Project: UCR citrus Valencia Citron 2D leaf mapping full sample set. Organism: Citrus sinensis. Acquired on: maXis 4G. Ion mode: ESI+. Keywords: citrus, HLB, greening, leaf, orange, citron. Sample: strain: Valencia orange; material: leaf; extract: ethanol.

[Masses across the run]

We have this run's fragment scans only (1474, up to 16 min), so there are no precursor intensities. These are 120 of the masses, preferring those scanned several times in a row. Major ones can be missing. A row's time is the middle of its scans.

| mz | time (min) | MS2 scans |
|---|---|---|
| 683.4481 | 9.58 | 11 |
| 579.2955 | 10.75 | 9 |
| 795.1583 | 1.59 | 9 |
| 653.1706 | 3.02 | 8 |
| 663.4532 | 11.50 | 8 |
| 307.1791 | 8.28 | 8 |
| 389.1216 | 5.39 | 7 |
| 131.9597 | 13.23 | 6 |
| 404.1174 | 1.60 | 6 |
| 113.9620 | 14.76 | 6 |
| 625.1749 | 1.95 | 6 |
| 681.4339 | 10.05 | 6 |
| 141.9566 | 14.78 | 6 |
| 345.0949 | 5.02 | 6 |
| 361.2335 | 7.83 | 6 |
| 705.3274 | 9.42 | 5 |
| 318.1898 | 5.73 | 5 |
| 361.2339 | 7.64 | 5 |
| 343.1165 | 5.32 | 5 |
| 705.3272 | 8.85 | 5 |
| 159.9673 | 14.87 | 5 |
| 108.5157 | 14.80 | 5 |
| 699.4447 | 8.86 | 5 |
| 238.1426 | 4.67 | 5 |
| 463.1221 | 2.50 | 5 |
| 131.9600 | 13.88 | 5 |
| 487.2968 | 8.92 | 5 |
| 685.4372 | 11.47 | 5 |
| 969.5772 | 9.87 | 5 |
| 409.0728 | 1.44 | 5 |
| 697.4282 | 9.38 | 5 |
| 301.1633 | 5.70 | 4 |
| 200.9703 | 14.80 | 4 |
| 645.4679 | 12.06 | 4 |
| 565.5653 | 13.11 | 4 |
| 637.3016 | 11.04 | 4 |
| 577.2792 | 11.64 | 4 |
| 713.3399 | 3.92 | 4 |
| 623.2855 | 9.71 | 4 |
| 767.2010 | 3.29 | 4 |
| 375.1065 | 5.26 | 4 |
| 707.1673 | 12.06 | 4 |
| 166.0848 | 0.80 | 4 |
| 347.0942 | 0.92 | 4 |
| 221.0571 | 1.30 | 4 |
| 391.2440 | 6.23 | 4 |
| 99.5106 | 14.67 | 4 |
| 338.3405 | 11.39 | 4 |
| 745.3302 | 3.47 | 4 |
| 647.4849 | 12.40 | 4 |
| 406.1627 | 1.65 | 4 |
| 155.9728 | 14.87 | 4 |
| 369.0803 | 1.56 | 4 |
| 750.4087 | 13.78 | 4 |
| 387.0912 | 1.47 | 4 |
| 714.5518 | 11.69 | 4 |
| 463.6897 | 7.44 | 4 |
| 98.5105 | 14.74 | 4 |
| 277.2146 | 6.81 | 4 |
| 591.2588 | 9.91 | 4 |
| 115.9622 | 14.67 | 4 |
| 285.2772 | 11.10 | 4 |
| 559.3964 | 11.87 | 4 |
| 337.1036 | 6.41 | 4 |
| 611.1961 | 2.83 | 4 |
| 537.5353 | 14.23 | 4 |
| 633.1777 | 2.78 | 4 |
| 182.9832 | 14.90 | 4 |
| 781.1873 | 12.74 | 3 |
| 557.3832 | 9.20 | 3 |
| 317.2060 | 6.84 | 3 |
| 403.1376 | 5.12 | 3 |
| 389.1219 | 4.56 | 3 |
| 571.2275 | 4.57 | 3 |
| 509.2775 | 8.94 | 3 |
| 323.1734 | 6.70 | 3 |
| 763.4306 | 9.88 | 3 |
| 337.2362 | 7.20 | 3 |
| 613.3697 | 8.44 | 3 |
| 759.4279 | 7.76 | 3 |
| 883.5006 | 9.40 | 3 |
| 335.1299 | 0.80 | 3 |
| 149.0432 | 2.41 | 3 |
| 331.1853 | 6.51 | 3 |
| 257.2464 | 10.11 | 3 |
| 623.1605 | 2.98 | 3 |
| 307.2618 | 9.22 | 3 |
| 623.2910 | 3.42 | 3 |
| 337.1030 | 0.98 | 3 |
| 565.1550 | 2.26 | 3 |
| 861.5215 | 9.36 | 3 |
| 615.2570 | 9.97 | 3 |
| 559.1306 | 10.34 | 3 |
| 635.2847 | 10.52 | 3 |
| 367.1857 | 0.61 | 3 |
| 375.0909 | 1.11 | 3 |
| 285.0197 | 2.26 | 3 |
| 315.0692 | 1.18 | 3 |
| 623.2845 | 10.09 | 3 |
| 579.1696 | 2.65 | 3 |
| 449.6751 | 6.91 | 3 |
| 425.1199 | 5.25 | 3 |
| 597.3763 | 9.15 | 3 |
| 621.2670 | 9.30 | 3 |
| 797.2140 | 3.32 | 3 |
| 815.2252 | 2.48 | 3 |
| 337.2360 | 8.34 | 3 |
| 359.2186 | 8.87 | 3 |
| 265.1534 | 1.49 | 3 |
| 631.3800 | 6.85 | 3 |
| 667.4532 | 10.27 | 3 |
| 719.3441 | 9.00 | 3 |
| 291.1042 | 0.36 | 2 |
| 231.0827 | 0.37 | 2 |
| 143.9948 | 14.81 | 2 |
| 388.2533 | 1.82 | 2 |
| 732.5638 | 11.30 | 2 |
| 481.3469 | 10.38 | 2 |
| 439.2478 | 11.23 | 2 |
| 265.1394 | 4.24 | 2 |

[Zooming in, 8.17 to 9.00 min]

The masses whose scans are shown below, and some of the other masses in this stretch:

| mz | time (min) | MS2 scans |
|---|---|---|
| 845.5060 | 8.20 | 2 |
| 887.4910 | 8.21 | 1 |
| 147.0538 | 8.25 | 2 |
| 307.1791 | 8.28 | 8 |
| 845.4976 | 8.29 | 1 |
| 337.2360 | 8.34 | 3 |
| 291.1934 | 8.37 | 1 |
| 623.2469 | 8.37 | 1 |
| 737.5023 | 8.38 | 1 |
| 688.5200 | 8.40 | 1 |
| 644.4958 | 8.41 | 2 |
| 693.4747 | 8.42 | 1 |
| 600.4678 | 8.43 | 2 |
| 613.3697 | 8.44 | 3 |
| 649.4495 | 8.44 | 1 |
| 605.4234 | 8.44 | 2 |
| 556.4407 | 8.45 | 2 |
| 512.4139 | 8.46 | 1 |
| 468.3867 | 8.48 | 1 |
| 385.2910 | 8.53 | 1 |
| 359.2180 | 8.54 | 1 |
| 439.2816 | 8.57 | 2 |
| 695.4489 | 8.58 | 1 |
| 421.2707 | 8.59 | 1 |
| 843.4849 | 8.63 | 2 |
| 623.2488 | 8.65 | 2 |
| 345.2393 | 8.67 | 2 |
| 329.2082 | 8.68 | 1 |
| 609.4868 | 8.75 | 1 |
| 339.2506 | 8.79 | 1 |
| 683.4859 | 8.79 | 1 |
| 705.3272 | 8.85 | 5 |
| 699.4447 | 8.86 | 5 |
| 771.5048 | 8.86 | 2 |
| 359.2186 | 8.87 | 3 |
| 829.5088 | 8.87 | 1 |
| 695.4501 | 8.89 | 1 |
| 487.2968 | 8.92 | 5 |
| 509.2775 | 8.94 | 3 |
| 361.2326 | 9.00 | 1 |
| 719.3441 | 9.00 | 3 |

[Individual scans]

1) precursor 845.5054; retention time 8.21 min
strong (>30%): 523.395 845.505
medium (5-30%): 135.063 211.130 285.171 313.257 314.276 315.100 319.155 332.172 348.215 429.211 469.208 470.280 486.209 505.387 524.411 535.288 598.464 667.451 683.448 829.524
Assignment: Precursor loses C6H10O5 to 683.448. Formula: undetermined. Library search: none.

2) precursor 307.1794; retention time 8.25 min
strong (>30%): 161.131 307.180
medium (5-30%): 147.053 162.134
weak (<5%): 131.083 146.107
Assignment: The ion is C20H23N2O+. (p = 0.98). Likely class: Diazanaphthalenes. A better scan would help confirm this.
Fragment ions: 161.131 C12H17+; 307.180 C20H23N2O+ (precursor)

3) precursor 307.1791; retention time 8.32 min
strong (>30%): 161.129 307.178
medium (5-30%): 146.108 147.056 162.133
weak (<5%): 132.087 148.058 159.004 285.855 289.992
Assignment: The ion is C20H23N2O+. A better scan would help confirm this.

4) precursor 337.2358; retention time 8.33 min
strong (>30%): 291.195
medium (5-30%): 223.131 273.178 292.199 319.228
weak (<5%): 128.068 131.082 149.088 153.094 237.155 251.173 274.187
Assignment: The ion is C20H33O4+. A better scan would help confirm this. (p = 0.94).
Fragment ions: 223.131 C13H19O3+; 291.195 C18H27O3+ (C2H6O lost); 319.228 C20H31O3+ (H2O lost)

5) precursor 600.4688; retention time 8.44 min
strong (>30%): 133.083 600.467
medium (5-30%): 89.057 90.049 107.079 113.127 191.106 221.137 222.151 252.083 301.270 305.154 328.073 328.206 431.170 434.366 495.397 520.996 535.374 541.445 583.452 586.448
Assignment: Ion formula probably C30H66NO10+. A better scan would help confirm this.

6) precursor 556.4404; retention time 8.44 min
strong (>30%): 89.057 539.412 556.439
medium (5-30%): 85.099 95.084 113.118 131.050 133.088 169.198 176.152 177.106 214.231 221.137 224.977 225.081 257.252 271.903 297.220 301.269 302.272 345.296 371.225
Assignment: Ion formula probably C28H62NO9+. A better scan would help confirm this.

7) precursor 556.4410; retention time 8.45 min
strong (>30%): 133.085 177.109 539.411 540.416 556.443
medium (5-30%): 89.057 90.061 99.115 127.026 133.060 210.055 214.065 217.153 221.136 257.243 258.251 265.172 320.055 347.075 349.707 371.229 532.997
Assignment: Likely formula C28H58O9 ([M+NH4]+, ion C28H62NO9+).

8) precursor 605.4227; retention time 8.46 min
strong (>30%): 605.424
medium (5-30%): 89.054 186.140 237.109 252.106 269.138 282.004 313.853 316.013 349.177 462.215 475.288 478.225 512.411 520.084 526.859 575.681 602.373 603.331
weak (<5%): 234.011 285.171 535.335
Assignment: The ion is C30H62NaO10+. Another ion of the same compound would help confirm this.

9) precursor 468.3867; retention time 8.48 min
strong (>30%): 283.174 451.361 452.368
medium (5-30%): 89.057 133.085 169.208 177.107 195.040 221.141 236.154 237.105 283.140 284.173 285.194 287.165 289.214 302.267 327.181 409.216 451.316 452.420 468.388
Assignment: Ion formula probably C24H54NO7+. The call may need more than this one scan. (p = 0.67).
Fragment ions: 283.174 C12H27O7+; 451.361 C24H51O7+ (NH3 lost); 468.388 C24H54NO7+ (precursor)

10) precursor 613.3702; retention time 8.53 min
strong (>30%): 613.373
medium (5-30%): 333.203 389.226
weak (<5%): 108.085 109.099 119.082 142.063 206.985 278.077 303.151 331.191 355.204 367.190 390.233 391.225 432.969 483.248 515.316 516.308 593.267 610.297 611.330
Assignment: Ion formula probably C34H54NaO8+. (p = 0.60).
Fragment ions: 331.191 C20H27O4+; 389.226 C21H34NaO5+; 391.225 C24H32NaO3+; 613.373 C34H54NaO8+ (precursor)

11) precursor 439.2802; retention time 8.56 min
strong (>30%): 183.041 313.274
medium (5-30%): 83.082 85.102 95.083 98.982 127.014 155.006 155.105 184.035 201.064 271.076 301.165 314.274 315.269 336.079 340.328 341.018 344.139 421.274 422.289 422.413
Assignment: Ion formula probably C21H44O7P+. (p = 0.62). Likely class: Glycerophospholipids.
Fragment ions: 85.102 C6H13+; 183.041 C5H12O5P+; 313.274 C19H37O3+
Possible structures for C21H43O7P [M+H]+ (probability): 0.43 CCCCCCCCCCCCCCCC(=O)OCC(O)COP(=O)(O)OCC; 0.05 CCCCCCCCCCCCCCCC(=O)OCC(O)COP(=O)(OC)OC; 0.52 none of these

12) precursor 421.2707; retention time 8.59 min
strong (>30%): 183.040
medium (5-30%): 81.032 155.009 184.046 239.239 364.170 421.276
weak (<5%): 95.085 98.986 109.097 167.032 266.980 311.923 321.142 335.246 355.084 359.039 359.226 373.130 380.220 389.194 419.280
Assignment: Ion formula probably C21H42O6P+. Another ion of the same compound would help confirm this. (p = 0.86).
Fragment ions: 81.032 C5H5O+; 155.009 C3H8O5P+; 183.040 C5H12O5P+

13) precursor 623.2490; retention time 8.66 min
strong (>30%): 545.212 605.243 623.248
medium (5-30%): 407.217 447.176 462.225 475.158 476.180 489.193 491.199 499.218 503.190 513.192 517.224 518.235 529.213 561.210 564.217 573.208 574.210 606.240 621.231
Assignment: Ion formula probably C35H35N4O7+. (p = 0.55). Likely class: Tetrapyrroles and derivatives.
Fragment ions: 476.180 C26H26N3O6+; 503.190 C27H27N4O6+; 518.235 C34H32NO4+; 529.213 C34H29N2O4+ (CH6N2O3 lost); 561.210 C33H29N4O5+ (C2H6O2 lost); 573.208 C34H29N4O5+; 605.243 C35H33N4O6+ (H2O lost); 623.248 C35H35N4O7+ (precursor)

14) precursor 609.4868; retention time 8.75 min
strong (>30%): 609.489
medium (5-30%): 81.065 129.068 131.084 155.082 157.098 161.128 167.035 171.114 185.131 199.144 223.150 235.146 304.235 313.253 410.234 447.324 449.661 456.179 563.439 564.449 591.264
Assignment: Ion formula probably C40H65O4+.

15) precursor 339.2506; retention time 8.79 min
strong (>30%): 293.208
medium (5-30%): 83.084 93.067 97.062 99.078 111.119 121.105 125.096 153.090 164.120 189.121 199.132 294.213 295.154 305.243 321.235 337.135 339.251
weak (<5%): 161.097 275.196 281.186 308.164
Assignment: Ion formula probably C20H35O4+. The call may need more than this one scan. (p = 0.65).
Fragment ions: 125.096 C8H13O+; 153.090 C9H13O2+; 161.097 C11H13O+; 199.132 C11H19O3+; 293.208 C18H29O3+ (C2H6O lost); 339.251 C20H35O4+ (precursor)

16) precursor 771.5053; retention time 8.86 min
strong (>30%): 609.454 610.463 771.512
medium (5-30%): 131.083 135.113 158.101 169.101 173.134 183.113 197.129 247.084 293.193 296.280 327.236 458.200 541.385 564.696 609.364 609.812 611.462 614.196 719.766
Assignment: Precursor loses C6H10O5 to 609.454. Formula: undetermined. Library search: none.

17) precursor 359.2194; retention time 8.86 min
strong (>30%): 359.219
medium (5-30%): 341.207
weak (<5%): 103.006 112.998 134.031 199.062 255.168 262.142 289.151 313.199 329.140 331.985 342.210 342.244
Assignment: Ion formula probably C20H32NaO4+.

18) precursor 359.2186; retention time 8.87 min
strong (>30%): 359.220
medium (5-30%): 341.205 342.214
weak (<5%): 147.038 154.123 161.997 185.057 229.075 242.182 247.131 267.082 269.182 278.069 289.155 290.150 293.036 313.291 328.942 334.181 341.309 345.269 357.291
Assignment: Ion formula probably C20H32NaO4+. (p = 0.80).
Fragment ions: 185.057 C10H10NaO2+; 341.205 C20H30NaO3+ (H2O lost); 359.220 C20H32NaO4+ (precursor)

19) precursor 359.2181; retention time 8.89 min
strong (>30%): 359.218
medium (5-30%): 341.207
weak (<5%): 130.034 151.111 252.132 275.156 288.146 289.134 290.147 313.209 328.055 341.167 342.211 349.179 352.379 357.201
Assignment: The ion is C20H32NaO4+. (p = 0.92).
Fragment ions: 151.111 C10H15O+; 341.207 C20H30NaO3+ (H2O lost); 359.218 C20H32NaO4+ (precursor)

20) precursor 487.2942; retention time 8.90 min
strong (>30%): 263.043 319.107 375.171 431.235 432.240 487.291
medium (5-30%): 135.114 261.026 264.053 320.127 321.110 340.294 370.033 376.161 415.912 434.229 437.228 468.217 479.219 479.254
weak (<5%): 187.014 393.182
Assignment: Likely formula C29H43O4P ([M+H]+, ion C29H44O4P+). A better scan would help confirm this. (p = 0.80).
Fragment ions: 187.014 C7H8O4P+; 319.107 C17H20O4P+; 375.171 C21H28O4P+; 431.235 C25H36O4P+ (C4H8 lost); 487.291 C29H44O4P+ (precursor)
Possible structures for C29H43O4P [M+H]+ (probability): 0.33 CC(C)(C)c1cc2c(c(C(C)(C)C)c1)OP(=O)(O)Oc1c(cc(C(C)(C)C)cc1C(C)(C)C)C2; 0.67 none of these

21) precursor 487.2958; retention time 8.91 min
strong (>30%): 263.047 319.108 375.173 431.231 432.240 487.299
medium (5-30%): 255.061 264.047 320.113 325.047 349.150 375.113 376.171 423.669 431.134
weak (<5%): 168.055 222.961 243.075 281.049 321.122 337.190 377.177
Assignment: Tentatively CC(C)(C)c1cc2c(c(C(C)(C)C)c1)OP(=O)(O)Oc1c(cc(C(C)(C)C)cc1C(C)(C)C)C2 (C29H43O4P, [M+H]+). (p = 0.55). Likely class: Organic phosphoric acids and derivatives.
Fragment ions: 243.075 C11H16O4P+; 319.108 C17H20O4P+; 321.122 C17H22O4P+; 375.173 C21H28O4P+; 431.231 C25H36O4P+ (C4H8 lost); 487.299 C29H44O4P+ (precursor)
Possible structures for C29H43O4P [M+H]+ (probability): 0.55 CC(C)(C)c1cc2c(c(C(C)(C)C)c1)OP(=O)(O)Oc1c(cc(C(C)(C)C)cc1C(C)(C)C)C2; 0.03 COP1(=O)Oc2c(cc(C(C)(C)C)cc2C(C)(C)C)-c2cc(C(C)(C)C)cc(C(C)(C)C)c2O1; 0.03 CC(C)(C)c1cc(C(C)(C)C)c2cc1Cc1cc(c(C(C)(C)C)cc1C(C)(C)C)OP(=O)(O)O2; 0.39 none of these

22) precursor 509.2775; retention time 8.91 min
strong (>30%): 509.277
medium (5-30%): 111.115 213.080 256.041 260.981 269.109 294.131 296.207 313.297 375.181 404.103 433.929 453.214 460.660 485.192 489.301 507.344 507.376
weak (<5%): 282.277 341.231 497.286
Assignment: Appears at about the same time as scan 21, and together they fit one molecule, C29H43O4P, as [M+H]+ there and [M+Na]+ here. That would make the ion C29H43NaO4P+.

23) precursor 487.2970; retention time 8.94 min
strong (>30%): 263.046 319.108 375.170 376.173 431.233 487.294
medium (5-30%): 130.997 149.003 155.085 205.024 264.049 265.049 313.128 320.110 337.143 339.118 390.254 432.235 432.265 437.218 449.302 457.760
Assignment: Tentatively CC(C)(C)c1cc2c(c(C(C)(C)C)c1)OP(=O)(O)Oc1c(cc(C(C)(C)C)cc1C(C)(C)C)C2 (C29H43O4P, [M+H]+). (p = 0.54). Likely class: Organic phosphoric acids and derivatives.
Fragment ions: 155.085 C12H11+; 263.046 C13H12O4P+; 319.108 C17H20O4P+; 375.170 C21H28O4P+; 431.233 C25H36O4P+ (C4H8 lost); 487.294 C29H44O4P+ (precursor)
Possible structures for C29H43O4P [M+H]+ (probability): 0.54 CC(C)(C)c1cc2c(c(C(C)(C)C)c1)OP(=O)(O)Oc1c(cc(C(C)(C)C)cc1C(C)(C)C)C2; 0.03 COP1(=O)Oc2c(cc(C(C)(C)C)cc2C(C)(C)C)-c2cc(C(C)(C)C)cc(C(C)(C)C)c2O1; 0.03 CC(C)(C)c1cc(C(C)(C)C)c2cc1Cc1cc(c(C(C)(C)C)cc1C(C)(C)C)OP(=O)(O)O2; 0.40 none of these

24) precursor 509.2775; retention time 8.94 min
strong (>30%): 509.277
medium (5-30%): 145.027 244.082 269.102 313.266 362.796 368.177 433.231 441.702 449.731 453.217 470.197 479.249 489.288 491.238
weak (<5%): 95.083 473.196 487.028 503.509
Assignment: Comes out with scan 21, and together they fit one molecule, C29H43O4P, as [M+H]+ there and [M+Na]+ here. The ion is then C29H43NaO4P+.

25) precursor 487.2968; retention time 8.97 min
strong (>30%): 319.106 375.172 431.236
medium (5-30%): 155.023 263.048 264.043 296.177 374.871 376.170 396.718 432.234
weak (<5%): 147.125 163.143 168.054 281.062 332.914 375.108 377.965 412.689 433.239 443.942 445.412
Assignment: Likely formula C29H43O4P ([M+H]+, ion C29H44O4P+). A better scan would help confirm this. (p = 0.81).
Fragment ions: 319.106 C17H20O4P+; 375.172 C21H28O4P+; 431.236 C25H36O4P+ (C4H8 lost)
Possible structures for C29H43O4P [M+H]+ (probability): 0.33 CC(C)(C)c1cc2c(c(C(C)(C)C)c1)OP(=O)(O)Oc1c(cc(C(C)(C)C)cc1C(C)(C)C)C2; 0.67 none of these

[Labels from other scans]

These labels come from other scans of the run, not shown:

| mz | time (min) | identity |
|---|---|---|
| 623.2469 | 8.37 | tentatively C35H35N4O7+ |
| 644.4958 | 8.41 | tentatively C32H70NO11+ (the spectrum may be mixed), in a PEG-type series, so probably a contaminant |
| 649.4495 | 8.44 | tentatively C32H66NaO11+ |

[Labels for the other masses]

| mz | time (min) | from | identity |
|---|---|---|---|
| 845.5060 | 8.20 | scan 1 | unknown |
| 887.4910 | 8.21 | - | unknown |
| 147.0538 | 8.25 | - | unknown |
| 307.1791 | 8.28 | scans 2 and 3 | probably C20H23N2O+ |
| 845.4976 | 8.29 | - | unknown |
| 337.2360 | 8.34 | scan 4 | probably C20H33O4+ |
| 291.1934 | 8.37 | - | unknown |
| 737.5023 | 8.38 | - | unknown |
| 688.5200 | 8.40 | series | probably a PEG-type polymer or detergent, in a series 44.026 Da apart in neutral mass |
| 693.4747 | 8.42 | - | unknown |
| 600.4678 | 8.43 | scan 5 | tentatively C30H66NO10+, in a PEG-type series, so probably a contaminant |
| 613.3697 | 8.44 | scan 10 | tentatively C34H54NaO8+ |
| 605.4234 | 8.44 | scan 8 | probably C30H62NaO10+ |
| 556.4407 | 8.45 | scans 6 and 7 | probably C28H58O9 [M+NH4]+, in a PEG-type series, so probably a contaminant |
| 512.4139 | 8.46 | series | probably a PEG-type polymer or detergent, in a series 44.026 Da apart in neutral mass |
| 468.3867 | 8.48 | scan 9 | tentatively C24H54NO7+, in a PEG-type series, so probably a contaminant |
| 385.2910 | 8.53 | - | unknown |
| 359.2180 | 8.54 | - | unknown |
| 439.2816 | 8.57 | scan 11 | tentatively C21H44O7P+ |
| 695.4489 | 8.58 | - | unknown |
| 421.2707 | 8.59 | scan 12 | tentatively C21H42O6P+ |
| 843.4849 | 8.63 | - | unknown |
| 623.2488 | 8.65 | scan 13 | tentatively C35H35N4O7+ |
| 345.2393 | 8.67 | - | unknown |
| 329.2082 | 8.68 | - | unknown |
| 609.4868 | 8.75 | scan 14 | tentatively C40H65O4+ |
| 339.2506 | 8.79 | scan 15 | tentatively C20H35O4+ |
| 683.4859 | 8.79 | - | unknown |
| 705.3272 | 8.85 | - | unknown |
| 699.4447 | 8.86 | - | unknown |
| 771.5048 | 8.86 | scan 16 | unknown |
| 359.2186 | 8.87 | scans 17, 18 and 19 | tentatively C20H32NaO4+ |
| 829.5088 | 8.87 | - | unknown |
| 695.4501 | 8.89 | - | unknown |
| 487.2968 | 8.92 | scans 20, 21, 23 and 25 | tentatively CC(C)(C)c1cc2c(c(C(C)(C)C)c1)OP(=O)(O)Oc1c(cc(C(C)(C)C)cc1C(C)(C)C)C2, C29H43O4P [M+H]+, usually a lab contaminant |
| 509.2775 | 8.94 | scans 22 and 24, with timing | probably [M+Na]+ of the molecule that gives 487.2968 (C29H43O4P), usually a lab contaminant |
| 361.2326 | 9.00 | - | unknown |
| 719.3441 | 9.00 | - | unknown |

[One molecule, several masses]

- At 8.92 min, 2 masses probably come from one molecule, tentatively CC(C)(C)c1cc2c(c(C(C)(C)C)c1)OP(=O)(O)Oc1c(cc(C(C)(C)C)cc1C(C)(C)C)C2 (C29H43O4P), usually a lab contaminant: 487.2968 [M+H]+ and 509.2775 [M+Na]+.